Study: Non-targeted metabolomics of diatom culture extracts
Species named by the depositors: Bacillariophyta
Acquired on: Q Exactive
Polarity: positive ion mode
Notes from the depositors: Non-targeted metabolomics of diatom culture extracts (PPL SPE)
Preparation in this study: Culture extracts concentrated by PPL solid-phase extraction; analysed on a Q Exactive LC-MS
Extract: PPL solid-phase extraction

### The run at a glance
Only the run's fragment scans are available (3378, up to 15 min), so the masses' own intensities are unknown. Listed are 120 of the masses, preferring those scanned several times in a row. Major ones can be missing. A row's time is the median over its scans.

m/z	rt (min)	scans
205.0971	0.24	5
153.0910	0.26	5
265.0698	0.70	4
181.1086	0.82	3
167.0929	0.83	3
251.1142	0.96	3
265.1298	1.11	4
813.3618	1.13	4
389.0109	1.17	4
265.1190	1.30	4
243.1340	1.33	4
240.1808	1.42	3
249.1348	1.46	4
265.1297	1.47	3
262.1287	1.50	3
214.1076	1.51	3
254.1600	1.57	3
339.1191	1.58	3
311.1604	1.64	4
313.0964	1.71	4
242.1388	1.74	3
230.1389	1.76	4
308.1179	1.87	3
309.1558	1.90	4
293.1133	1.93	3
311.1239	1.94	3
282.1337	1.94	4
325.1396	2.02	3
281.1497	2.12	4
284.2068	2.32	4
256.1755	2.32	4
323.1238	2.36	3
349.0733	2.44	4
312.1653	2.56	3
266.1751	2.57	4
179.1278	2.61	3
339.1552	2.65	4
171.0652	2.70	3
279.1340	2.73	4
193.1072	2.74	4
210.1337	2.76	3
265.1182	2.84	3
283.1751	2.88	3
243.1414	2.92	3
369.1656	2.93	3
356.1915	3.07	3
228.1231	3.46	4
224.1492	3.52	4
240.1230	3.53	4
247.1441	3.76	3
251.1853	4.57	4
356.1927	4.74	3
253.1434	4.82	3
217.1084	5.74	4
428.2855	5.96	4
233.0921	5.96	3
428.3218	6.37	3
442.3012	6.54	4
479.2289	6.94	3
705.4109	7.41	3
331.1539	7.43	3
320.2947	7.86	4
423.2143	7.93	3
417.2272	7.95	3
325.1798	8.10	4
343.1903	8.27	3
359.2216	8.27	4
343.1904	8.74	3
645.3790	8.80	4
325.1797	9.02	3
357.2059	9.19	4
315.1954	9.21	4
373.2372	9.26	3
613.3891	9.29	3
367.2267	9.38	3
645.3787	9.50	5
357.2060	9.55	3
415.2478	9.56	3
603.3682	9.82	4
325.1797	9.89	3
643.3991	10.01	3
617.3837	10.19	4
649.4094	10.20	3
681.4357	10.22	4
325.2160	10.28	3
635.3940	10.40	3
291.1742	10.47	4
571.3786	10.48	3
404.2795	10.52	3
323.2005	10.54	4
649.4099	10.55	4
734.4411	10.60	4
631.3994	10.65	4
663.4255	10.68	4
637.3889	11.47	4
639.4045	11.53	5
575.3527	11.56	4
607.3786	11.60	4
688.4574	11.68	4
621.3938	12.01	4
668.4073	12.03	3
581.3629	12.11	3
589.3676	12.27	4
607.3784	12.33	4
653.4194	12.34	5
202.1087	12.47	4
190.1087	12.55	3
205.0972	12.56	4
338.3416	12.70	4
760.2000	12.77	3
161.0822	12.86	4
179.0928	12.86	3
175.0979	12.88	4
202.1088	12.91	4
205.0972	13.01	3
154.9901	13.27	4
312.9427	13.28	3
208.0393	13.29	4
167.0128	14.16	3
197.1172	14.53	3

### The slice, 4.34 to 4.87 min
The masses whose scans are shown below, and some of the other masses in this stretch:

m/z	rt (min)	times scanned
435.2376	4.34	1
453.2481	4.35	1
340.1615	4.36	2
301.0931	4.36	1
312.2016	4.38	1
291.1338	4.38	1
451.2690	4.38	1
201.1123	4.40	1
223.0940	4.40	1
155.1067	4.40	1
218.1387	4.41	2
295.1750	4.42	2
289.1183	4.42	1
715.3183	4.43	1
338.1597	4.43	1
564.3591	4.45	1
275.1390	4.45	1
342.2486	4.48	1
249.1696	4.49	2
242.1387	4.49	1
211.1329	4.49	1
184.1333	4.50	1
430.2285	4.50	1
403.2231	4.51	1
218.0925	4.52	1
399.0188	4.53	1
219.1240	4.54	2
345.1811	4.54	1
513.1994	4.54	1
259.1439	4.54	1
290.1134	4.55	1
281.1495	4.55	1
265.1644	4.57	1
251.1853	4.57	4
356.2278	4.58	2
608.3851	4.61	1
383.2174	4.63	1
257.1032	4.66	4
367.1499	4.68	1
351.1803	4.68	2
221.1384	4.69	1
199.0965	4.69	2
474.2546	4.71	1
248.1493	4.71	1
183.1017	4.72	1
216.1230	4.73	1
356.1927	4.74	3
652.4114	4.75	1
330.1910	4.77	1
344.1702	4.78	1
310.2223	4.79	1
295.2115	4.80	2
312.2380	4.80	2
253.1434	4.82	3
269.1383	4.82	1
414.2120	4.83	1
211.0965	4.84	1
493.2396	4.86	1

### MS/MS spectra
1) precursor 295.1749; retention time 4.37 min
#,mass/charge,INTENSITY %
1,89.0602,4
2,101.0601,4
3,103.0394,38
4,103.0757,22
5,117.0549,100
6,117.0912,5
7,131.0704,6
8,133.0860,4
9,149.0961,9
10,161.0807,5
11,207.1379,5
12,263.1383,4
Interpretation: Ion C13H27O7+, likely [M+H]+ of C13H26O7; structure open. (p = 0.94). Class: Carboxylic acids and derivatives.
Candidates for C13H26O7 [M+H]+, with the chance of each:
  CCOCCOCCOCCOCCOCC(=O)OC 0.27
  something else 0.73
Peak assignments:
  m/z 161.0807 C7H13O4+ loss of C6H14O3
  m/z 131.0704 C6H11O3+ loss of C7H16O4
  m/z 117.0912 C6H13O2+ loss of C7H14O5
  m/z 117.0549 C5H9O3+ loss of C8H18O4
  m/z 103.0757 C5H11O2+ loss of C8H16O5
  m/z 103.0394 C4H7O3+ loss of C9H20O4
  m/z 89.0602 C4H9O2+

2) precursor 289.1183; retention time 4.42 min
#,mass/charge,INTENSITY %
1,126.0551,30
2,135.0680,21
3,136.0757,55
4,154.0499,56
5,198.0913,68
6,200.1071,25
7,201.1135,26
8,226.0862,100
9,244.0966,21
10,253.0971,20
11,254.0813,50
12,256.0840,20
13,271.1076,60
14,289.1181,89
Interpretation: Composition C15H17N2O4+; not identified further. (p = 1.00).
Peak assignments:
  m/z 289.1181 C15H17N2O4+ precursor
  m/z 271.1076 C15H15N2O3+ loss of H2O
  m/z 256.0840 C14H12N2O3+•
  m/z 254.0813 C15H12NO3+ loss of H2O + NH3
  m/z 253.0971 C15H13N2O2+ loss of 2 H2O
  m/z 244.0966 C14H14NO3+ loss of CH3NO
  m/z 226.0862 C14H12NO2+ loss of CH5NO2
  m/z 200.1071 C13H14NO+ loss of C2H3NO3
  m/z 198.0913 C13H12NO+ loss of C2H5NO3
  m/z 154.0499 C7H8NO3+ loss of C8H9NO
  m/z 136.0757 C8H10NO+ loss of C7H7NO3
  m/z 126.0551 C6H8NO2+ loss of C9H9NO2

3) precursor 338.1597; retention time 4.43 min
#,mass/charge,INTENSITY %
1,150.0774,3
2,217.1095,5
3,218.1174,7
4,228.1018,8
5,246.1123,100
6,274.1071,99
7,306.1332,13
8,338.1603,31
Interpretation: Ion C17H24NO6+, likely [M+H]+ of C17H23NO6; structure open. (p = 0.89).
Peak assignments:
  m/z 338.1603 C17H24NO6+ precursor
  m/z 306.1332 C16H20NO5+ loss of CH4O
  m/z 274.1071 C15H16NO4+
  m/z 246.1123 C14H16NO3+ loss of C3H8O3
  m/z 228.1018 C14H14NO2+
  m/z 218.1174 C13H16NO2+ loss of C4H8O4

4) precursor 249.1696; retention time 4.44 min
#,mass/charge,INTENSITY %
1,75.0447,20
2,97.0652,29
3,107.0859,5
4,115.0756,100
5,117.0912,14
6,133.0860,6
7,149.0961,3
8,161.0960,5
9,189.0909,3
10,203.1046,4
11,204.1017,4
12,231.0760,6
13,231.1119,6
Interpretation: Ion C12H25O5+, likely [M+H]+ of C12H24O5; structure open. (p = 0.96).
Peak assignments:
  m/z 161.0960 C11H13O+
  m/z 117.0912 C6H13O2+ loss of C6H12O3
  m/z 115.0756 C6H11O2+ loss of C6H14O3
  m/z 107.0859 C8H11+
  m/z 97.0652 C6H9O+
  m/z 75.0447 C3H7O2+ loss of C9H18O3

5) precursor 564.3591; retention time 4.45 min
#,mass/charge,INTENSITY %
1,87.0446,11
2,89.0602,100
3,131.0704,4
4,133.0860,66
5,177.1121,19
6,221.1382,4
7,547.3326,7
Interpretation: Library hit: dodecaethylene glycol; C24H50O13; [M+NH4]+; OCCOCCOCCOCCOCCOCCOCCOCCOCCOCCOCCOCCO. Compound class: Organooxygen compounds.
Peak assignments:
  m/z 547.3326 C24H51O13+ loss of NH3
  m/z 221.1382 C10H21O5+ (*CCOCCOCCOCCOCCO)
  m/z 177.1121 C8H17O4+ (*CCOCCOCCOCCO)
  m/z 131.0704 C6H11O3+
  m/z 89.0602 C4H9O2+ (*CCOCCO)
  m/z 87.0446 C4H7O2+

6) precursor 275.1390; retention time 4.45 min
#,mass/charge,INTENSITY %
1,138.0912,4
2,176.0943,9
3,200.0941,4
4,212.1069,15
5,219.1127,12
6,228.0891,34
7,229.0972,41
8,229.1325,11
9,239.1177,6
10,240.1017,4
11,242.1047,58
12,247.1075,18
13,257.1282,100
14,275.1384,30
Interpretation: Ion C15H19N2O3+, likely [M+H]+ of C15H18N2O3; structure open. (p = 0.93).
Peak assignments:
  m/z 275.1384 C15H19N2O3+ precursor
  m/z 257.1282 C15H17N2O2+ loss of H2O
  m/z 247.1075 C13H15N2O3+ loss of C2H4
  m/z 242.1047 C14H14N2O2+•
  m/z 239.1177 C15H15N2O+ loss of 2 H2O
  m/z 229.0972 C13H13N2O2+ loss of C2H6O
  m/z 228.0891 C13H12N2O2+•
  m/z 219.1127 C12H15N2O2+ loss of C3H4O
  m/z 212.1069 C14H14NO+ loss of CH5NO2

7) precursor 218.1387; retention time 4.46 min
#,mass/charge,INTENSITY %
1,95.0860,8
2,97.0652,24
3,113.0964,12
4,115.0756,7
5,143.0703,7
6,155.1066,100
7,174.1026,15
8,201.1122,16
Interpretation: Composition C10H20NO4+; not identified further. (p = 1.00).
Peak assignments:
  m/z 201.1122 C10H17O4+ loss of NH3
  m/z 155.1066 C9H15O2+ loss of CH5NO2
  m/z 143.0703 C7H11O3+ loss of C3H9NO
  m/z 115.0756 C6H11O2+ loss of C4H9NO2
  m/z 113.0964 C7H13O+ loss of C3H7NO3
  m/z 97.0652 C6H9O+ loss of C4H11NO3
  m/z 95.0860 C7H11+ loss of C3H9NO4

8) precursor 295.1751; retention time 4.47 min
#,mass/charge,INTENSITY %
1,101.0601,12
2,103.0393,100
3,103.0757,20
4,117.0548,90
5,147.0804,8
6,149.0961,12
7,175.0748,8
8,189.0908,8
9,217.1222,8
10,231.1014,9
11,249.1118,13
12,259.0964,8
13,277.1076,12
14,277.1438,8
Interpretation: Ion C13H27O7+, likely [M+H]+ of C13H26O7; structure open. (p = 0.85).
Peak assignments:
  m/z 147.0804 C10H11O+
  m/z 117.0548 C5H9O3+ loss of C8H18O4
  m/z 103.0757 C5H11O2+ loss of C8H16O5
  m/z 103.0393 C4H7O3+ loss of C9H20O4
  m/z 101.0601 C5H9O2+ loss of C8H18O5

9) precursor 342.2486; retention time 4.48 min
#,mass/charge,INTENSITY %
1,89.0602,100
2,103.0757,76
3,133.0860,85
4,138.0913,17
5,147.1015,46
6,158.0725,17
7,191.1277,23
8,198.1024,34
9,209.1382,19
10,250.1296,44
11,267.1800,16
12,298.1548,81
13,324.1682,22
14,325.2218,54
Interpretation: Ion C15H36NO7+, likely [M+NH4]+ of C15H32O7; structure open. (p = 0.87). Class: Organooxygen compounds.
Peak assignments:
  m/z 325.2218 C15H33O7+ loss of NH3
  m/z 267.1800 C12H27O6+ loss of C3H9NO
  m/z 209.1382 C9H21O5+ loss of C6H15NO2
  m/z 147.1015 C7H15O3+
  m/z 103.0757 C5H11O2+
  m/z 89.0602 C4H9O2+

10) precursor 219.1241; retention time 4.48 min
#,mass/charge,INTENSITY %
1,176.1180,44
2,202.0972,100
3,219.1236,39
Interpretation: Ion C11H15N4O+, likely [M+H]+ of C11H14N4O; structure open. (p = 0.87).
Peak assignments:
  m/z 219.1236 C11H15N4O+ precursor
  m/z 202.0972 C11H12N3O+ loss of NH3
  m/z 176.1180 C10H14N3+ loss of HNCO

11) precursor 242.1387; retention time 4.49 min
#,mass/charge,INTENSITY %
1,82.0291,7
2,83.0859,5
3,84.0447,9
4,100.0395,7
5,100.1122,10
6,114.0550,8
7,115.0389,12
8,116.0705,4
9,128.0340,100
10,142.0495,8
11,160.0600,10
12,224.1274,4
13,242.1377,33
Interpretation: Ion C12H20NO4+, likely [M+H]+ of C12H19NO4; structure open. (p = 0.95).
Peak assignments:
  m/z 242.1377 C12H20NO4+ precursor
  m/z 160.0600 C6H10NO4+ loss of C6H10
  m/z 142.0495 C6H8NO3+ loss of C6H12O
  m/z 128.0340 C5H6NO3+ loss of C7H14O
  m/z 116.0705 C5H10NO2+ loss of C7H10O2
  m/z 115.0389 C5H7O3+ loss of C7H13NO
  m/z 114.0550 C5H8NO2+ loss of C7H12O2
  m/z 100.1122 C6H14N+ loss of C6H6O4
  m/z 100.0395 C4H6NO2+ loss of C8H14O2
  m/z 84.0447 C4H6NO+ loss of C8H14O3
  m/z 83.0859 C6H11+ loss of C6H9NO4
  m/z 82.0291 C4H4NO+ loss of C8H16O3

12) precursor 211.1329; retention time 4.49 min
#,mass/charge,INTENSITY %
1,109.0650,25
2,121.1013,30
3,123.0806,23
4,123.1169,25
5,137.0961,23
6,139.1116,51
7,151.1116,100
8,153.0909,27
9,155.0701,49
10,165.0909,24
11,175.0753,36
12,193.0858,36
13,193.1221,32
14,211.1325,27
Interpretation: Ion C12H19O3+, likely [M+H]+ of C12H18O3; structure open. (p = 0.83).
Peak assignments:
  m/z 211.1325 C12H19O3+ precursor
  m/z 193.1221 C12H17O2+ loss of H2O
  m/z 165.0909 C10H13O2+ loss of C2H6O
  m/z 155.0701 C8H11O3+ loss of C4H8
  m/z 153.0909 C9H13O2+ loss of C3H6O
  m/z 151.1116 C10H15O+ loss of C2H4O2
  m/z 139.1116 C9H15O+ loss of C3H4O2
  m/z 137.0961 C9H13O+ loss of C3H6O2
  m/z 123.1169 C9H15+ loss of C3H4O3
  m/z 109.0650 C7H9O+ loss of C5H10O2

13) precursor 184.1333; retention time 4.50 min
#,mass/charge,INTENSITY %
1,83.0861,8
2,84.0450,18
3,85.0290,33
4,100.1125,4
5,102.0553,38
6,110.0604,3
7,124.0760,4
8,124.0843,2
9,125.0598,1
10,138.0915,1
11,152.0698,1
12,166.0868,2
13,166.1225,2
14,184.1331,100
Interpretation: Composition C10H18NO2+; not identified further. (p = 1.00).
Peak assignments:
  m/z 184.1331 C10H18NO2+ precursor
  m/z 166.1225 C10H16NO+ loss of H2O
  m/z 124.0760 C7H10NO+ loss of C3H8O
  m/z 110.0604 C6H8NO+ loss of C4H10O
  m/z 102.0553 C4H8NO2+ loss of C6H10
  m/z 100.1125 C6H14N+ loss of C4H4O2
  m/z 85.0290 C4H5O2+ loss of C6H13N
  m/z 84.0450 C4H6NO+ loss of C6H12O
  m/z 83.0861 C6H11+ loss of C4H7NO2

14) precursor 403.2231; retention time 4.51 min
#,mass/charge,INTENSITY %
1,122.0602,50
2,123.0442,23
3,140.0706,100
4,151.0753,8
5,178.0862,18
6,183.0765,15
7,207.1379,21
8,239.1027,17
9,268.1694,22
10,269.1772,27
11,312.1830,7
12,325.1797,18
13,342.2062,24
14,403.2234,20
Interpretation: Tentative composition C22H31N2O5+. (p = 0.82).
Peak assignments:
  m/z 403.2234 C22H31N2O5+ precursor
  m/z 342.2062 C21H28NO3+ loss of CH3NO2
  m/z 325.1797 C21H25O3+ loss of CH6N2O2
  m/z 269.1772 C18H23NO+•
  m/z 268.1694 C18H22NO+ loss of C4H9NO4
  m/z 239.1027 C11H15N2O4+ loss of C11H16O
  m/z 207.1379 C13H19O2+ loss of C9H12N2O3
  m/z 183.0765 C8H11N2O3+
  m/z 178.0862 C10H12NO2+
  m/z 151.0753 C9H11O2+
  m/z 140.0706 C7H10NO2+
  m/z 123.0442 C7H7O2+
  m/z 122.0602 C7H8NO+

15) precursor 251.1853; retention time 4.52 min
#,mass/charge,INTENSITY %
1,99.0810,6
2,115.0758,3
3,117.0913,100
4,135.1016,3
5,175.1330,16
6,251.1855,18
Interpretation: Ion C12H27O5+, likely [M+H]+ of C12H26O5; structure open. (p = 1.00). Class: Organooxygen compounds.
Candidates for C12H26O5 [M+H]+, with the chance of each:
  CC(O)COCC(C)OC(C)COCC(C)O 0.29
  Tetrapropylene glycol, CC(O)COC(C)COC(C)COC(C)CO 0.18
  CC(O)COC(C)COCC(C)OCC(C)O 0.17
  1-[2-[2-(2-hydroxypropoxy)propoxy]propoxy]propan-2-ol, CC(O)COCC(C)OCC(C)OCC(C)O 0.09
  3-[3-[3-(3-hydroxypropoxy)propoxy]propoxy]propan-1-ol, OCCCOCCCOCCCOCCCO 0.09
  something else 0.18
Peak assignments:
  m/z 251.1855 C12H27O5+ precursor
  m/z 175.1330 C9H19O3+ loss of C3H8O2
  m/z 117.0913 C6H13O2+ loss of C6H14O3
  m/z 99.0810 C6H11O+

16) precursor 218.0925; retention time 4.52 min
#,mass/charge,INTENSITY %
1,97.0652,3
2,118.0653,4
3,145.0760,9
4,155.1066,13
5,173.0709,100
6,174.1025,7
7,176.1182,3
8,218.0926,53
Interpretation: Tentative composition C11H12N3O2+. (p = 0.88).
Peak assignments:
  m/z 218.0926 C11H12N3O2+ precursor
  m/z 174.1025 C10H12N3+ loss of CO2
  m/z 173.0709 C10H9N2O+ loss of CH3NO
  m/z 145.0760 C9H9N2+ loss of C2H3NO2
  m/z 118.0653 C8H8N+ loss of C3H4N2O2

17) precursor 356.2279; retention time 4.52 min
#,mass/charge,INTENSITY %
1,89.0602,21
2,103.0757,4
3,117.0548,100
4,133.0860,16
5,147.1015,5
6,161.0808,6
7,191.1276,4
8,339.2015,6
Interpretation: Ion C15H34NO8+, likely [M+NH4]+ of C15H30O8; structure open. (p = 0.98).
Candidates for C15H30O8 [M+NH4]+, with the chance of each:
  CCOCCOCCOCCOCCOCCOCC(=O)OC 0.18
  COCCOCCOCCOCCOCCOCCC(=O)OC 0.09
  CCOC(=O)COCCOCCOCCOCCOCCOC 0.03
  something else 0.70
Peak assignments:
  m/z 339.2015 C15H31O8+ loss of NH3
  m/z 191.1276 C9H19O4+ loss of C6H15NO4
  m/z 161.0808 C7H13O4+
  m/z 147.1015 C7H15O3+
  m/z 117.0548 C5H9O3+
  m/z 103.0757 C5H11O2+
  m/z 89.0602 C4H9O2+

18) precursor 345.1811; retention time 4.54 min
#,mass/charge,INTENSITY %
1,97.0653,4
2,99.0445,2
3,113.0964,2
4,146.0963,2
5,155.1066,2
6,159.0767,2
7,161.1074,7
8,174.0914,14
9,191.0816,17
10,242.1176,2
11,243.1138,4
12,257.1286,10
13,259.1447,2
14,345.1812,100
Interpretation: Ion C19H25N2O4+, likely [M+H]+ of C19H24N2O4; structure open. (p = 0.81).
Peak assignments:
  m/z 345.1812 C19H25N2O4+ precursor
  m/z 259.1447 C15H19N2O2+ loss of C4H6O2
  m/z 257.1286 C15H17N2O2+ loss of C4H8O2
  m/z 243.1138 C14H15N2O2+ loss of C5H10O2
  m/z 242.1176 C15H16NO2+ loss of C4H9NO2
  m/z 191.0816 C10H11N2O2+ loss of C9H14O2
  m/z 174.0914 C11H12NO+ loss of C8H13NO3
  m/z 161.1074 C10H13N2+ loss of C9H12O4
  m/z 159.0767 C6H11N2O3+ loss of C13H14O
  m/z 155.1066 C9H15O2+ loss of C10H10N2O2
  m/z 146.0963 C10H12N+ loss of C9H13NO4
  m/z 113.0964 C7H13O+
  m/z 99.0445 C5H7O2+
  m/z 97.0653 C6H9O+

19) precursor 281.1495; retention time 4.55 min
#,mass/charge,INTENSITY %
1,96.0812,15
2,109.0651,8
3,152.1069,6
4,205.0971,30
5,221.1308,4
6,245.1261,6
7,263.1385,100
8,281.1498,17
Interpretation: Tentative composition C14H21N2O4+. (p = 0.80).
Peak assignments:
  m/z 281.1498 C14H21N2O4+ precursor
  m/z 263.1385 C14H19N2O3+ loss of H2O
  m/z 205.0971 C11H13N2O2+ loss of C3H8O2
  m/z 152.1069 C9H14NO+ loss of C5H7NO3
  m/z 109.0651 C7H9O+ loss of C7H12N2O3
  m/z 96.0812 C6H10N+ loss of C8H11NO4

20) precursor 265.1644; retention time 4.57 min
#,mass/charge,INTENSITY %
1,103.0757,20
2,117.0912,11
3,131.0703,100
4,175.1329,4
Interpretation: Ion C12H25O6+, likely [M+H]+ of C12H24O6; structure open. (p = 0.97).
Candidates for C12H24O6 [M+H]+, with the chance of each:
  CC(O)COC(C)COC(C)COC(C)C(=O)O (in silico) 0.15
  2-[2-(2-hydroxypropoxy)propoxy]propyl 2-hydroxypropanoate, CC(O)COC(C)COC(C)COC(=O)C(C)O 0.05
  18-Crown-6, C1COCCOCCOCCOCCOCCO1 0.03
  something else 0.77
Peak assignments:
  m/z 175.1329 C9H19O3+ loss of C3H6O3
  m/z 131.0703 C6H11O3+ loss of C6H14O3
  m/z 117.0912 C6H13O2+ loss of C6H12O4
  m/z 103.0757 C5H11O2+ loss of C7H14O4

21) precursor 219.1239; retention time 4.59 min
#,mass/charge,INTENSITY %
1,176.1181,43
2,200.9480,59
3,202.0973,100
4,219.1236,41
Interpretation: Tentative composition C11H15N4O+. (p = 0.69).
Peak assignments:
  m/z 219.1236 C11H15N4O+ precursor
  m/z 202.0973 C11H12N3O+ loss of NH3
  m/z 176.1181 C10H14N3+ loss of HNCO

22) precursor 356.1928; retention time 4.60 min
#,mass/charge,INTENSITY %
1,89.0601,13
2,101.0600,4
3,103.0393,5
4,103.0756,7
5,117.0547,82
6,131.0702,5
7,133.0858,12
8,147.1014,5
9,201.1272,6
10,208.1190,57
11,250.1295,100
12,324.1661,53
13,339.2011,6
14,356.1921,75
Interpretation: Losses from the precursor: CH4O to 324.1661. By mass alone: 117.0547 C5H9O3+, 103.0756 C5H11O2+, 103.0393 C4H7O3+, 89.0601 C4H9O2+.

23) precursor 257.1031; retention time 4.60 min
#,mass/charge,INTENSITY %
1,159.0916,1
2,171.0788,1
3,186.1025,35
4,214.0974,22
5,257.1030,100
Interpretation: Tentatively Lumiflavin, Cc1cc2nc3c(O)nc(=O)nc-3n(C)c2cc1C or a related isomer (C13H12N4O2, [M+H]+). (p = 0.53). Class: Pteridines and derivatives.
Candidates for C13H12N4O2 [M+H]+, with the chance of each:
  Lumiflavin, Cc1cc2nc3c(O)nc(=O)nc-3n(C)c2cc1C 0.49
  something else 0.51
Peak assignments:
  m/z 257.1030 C13H13N4O2+ precursor
  m/z 214.0974 C12H12N3O+ loss of HNCO
  m/z 186.1025 C11H12N3+ loss of C2HNO2

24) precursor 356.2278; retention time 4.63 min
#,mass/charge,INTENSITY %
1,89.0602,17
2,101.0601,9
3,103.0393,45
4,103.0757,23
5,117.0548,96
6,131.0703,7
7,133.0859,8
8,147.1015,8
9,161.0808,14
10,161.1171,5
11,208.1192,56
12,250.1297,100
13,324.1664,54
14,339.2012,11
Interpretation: Ion C15H34NO8+, likely [M+NH4]+ of C15H30O8; structure open.

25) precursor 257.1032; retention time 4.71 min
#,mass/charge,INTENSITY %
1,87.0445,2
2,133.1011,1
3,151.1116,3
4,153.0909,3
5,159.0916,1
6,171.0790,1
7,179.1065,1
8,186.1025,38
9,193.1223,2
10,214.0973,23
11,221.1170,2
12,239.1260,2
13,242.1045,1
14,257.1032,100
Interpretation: Tentatively Lumiflavin, Cc1cc2nc3c(O)nc(=O)nc-3n(C)c2cc1C or a related isomer (C13H12N4O2, [M+H]+). (p = 0.52).
Candidates for C13H12N4O2 [M+H]+, with the chance of each:
  Lumiflavin, Cc1cc2nc3c(O)nc(=O)nc-3n(C)c2cc1C 0.34
  something else 0.66
Peak assignments:
  m/z 257.1032 C13H13N4O2+ precursor
  m/z 214.0973 C12H12N3O+ loss of HNCO
  m/z 186.1025 C11H12N3+ loss of C2HNO2
  m/z 87.0445 C4H7O2+ loss of C9H6N4

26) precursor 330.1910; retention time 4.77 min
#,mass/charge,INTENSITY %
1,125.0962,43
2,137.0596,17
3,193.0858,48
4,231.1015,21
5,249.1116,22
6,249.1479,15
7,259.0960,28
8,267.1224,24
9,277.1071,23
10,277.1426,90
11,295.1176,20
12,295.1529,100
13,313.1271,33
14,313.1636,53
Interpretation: Ion C16H28NO6+, likely [M+NH4]+ of C16H24O6; structure open.

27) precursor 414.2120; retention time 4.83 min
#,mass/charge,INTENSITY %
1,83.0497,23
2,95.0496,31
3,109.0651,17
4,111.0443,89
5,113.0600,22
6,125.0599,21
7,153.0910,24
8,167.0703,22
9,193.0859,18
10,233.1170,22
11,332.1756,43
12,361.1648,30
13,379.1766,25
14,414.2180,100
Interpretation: By mass alone: 125.0599 C7H9O2+, 113.0600 C6H9O2+, 111.0443 C6H7O2+, 109.0651 C7H9O+, 95.0496 C6H7O+, 83.0497 C5H7O+.

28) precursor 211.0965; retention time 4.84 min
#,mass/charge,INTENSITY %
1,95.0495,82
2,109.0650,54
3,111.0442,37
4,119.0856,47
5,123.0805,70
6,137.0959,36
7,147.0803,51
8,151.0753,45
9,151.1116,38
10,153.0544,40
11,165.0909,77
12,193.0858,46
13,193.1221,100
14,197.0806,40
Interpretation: Composition C11H15O4+; not identified further. (p = 1.00).
Peak assignments:
  m/z 197.0806 C10H13O4+ loss of CH2
  m/z 193.0858 C11H13O3+ loss of H2O
  m/z 165.0909 C10H13O2+ loss of CH2O2
  m/z 153.0544 C8H9O3+ loss of C3H6O
  m/z 151.0753 C9H11O2+ loss of C2H4O2
  m/z 147.0803 C10H11O+ loss of CH2O2 + H2O
  m/z 137.0959 C9H13O+ loss of C2H2O3
  m/z 119.0856 C9H11+ loss of C2H4O4
  m/z 111.0442 C6H7O2+ loss of C5H8O2
  m/z 109.0650 C7H9O+ loss of C4H6O3
  m/z 95.0495 C6H7O+ loss of C5H8O3

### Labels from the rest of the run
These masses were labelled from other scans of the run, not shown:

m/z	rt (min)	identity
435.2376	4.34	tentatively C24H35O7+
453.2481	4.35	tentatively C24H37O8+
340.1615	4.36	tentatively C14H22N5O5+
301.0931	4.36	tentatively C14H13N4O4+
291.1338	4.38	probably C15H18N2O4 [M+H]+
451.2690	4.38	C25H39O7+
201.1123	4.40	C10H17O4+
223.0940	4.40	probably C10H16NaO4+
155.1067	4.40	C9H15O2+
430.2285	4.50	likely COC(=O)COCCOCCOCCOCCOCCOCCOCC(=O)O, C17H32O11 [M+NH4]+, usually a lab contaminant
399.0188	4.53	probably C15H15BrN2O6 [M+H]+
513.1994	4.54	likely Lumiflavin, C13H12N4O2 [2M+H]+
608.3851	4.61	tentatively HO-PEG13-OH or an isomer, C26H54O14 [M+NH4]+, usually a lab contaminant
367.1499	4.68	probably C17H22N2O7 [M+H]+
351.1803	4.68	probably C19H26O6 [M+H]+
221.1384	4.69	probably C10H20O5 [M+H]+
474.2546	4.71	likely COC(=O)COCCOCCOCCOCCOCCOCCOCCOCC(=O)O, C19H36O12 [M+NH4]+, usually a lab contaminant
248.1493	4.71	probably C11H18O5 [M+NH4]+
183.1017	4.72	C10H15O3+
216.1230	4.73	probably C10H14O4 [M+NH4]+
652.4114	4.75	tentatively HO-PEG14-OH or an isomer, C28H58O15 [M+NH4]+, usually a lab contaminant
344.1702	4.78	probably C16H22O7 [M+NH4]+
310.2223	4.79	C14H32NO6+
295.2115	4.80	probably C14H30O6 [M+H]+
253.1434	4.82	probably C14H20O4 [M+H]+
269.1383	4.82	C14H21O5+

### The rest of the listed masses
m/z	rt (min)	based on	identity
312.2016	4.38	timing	probably [M+NH4]+ of the molecule that gives 295.1750 (C13H26O7)
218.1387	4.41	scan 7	C10H20NO4+
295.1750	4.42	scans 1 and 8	probably C13H26O7 [M+H]+
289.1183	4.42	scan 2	C15H17N2O4+
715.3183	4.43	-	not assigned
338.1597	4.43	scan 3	probably C17H23NO6 [M+H]+
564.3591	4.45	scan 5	putatively dodecaethylene glycol, C24H50O13 [M+NH4]+, usually a lab contaminant
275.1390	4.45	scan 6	probably C15H18N2O3 [M+H]+
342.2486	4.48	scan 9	probably C15H32O7 [M+NH4]+
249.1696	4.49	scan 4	probably C12H24O5 [M+H]+
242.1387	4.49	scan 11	probably C12H19NO4 [M+H]+
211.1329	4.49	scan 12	probably C12H18O3 [M+H]+
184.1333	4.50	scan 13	C10H18NO2+
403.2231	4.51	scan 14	tentatively C22H31N2O5+
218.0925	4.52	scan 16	tentatively C11H12N3O2+
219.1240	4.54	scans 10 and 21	probably C11H14N4O [M+H]+
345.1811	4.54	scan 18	probably C19H24N2O4 [M+H]+
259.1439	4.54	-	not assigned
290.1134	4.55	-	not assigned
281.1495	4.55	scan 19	tentatively C14H21N2O4+
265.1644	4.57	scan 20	probably C12H24O6 [M+H]+
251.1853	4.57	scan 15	probably C12H26O5 [M+H]+
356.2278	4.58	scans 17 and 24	probably C15H30O8 [M+NH4]+
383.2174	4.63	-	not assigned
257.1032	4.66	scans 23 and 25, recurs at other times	tentatively Lumiflavin or an isomer, C13H12N4O2 [M+H]+ (perhaps background, or a peak's tail)
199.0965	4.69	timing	probably [M+H]+ of the molecule that gives 216.1230 (C10H14O4)
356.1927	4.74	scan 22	not assigned
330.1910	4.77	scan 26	probably C16H24O6 [M+NH4]+
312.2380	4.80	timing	probably [M+NH4]+ of the molecule that gives 295.2115 (C14H30O6)
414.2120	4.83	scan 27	not assigned
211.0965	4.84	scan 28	C11H15O4+
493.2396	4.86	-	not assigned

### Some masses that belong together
- At 4.42 min, 2 masses probably come from one molecule, C13H26O7: 295.1750 [M+H]+ and 312.2016 [M+NH4]+.
- At 4.73 min, 2 masses probably come from one molecule, C10H14O4: 216.1230 [M+NH4]+ and 199.0965 [M+H]+.
- At 4.80 min, 2 masses probably come from one molecule, C14H30O6: 295.2115 [M+H]+ and 312.2380 [M+NH4]+.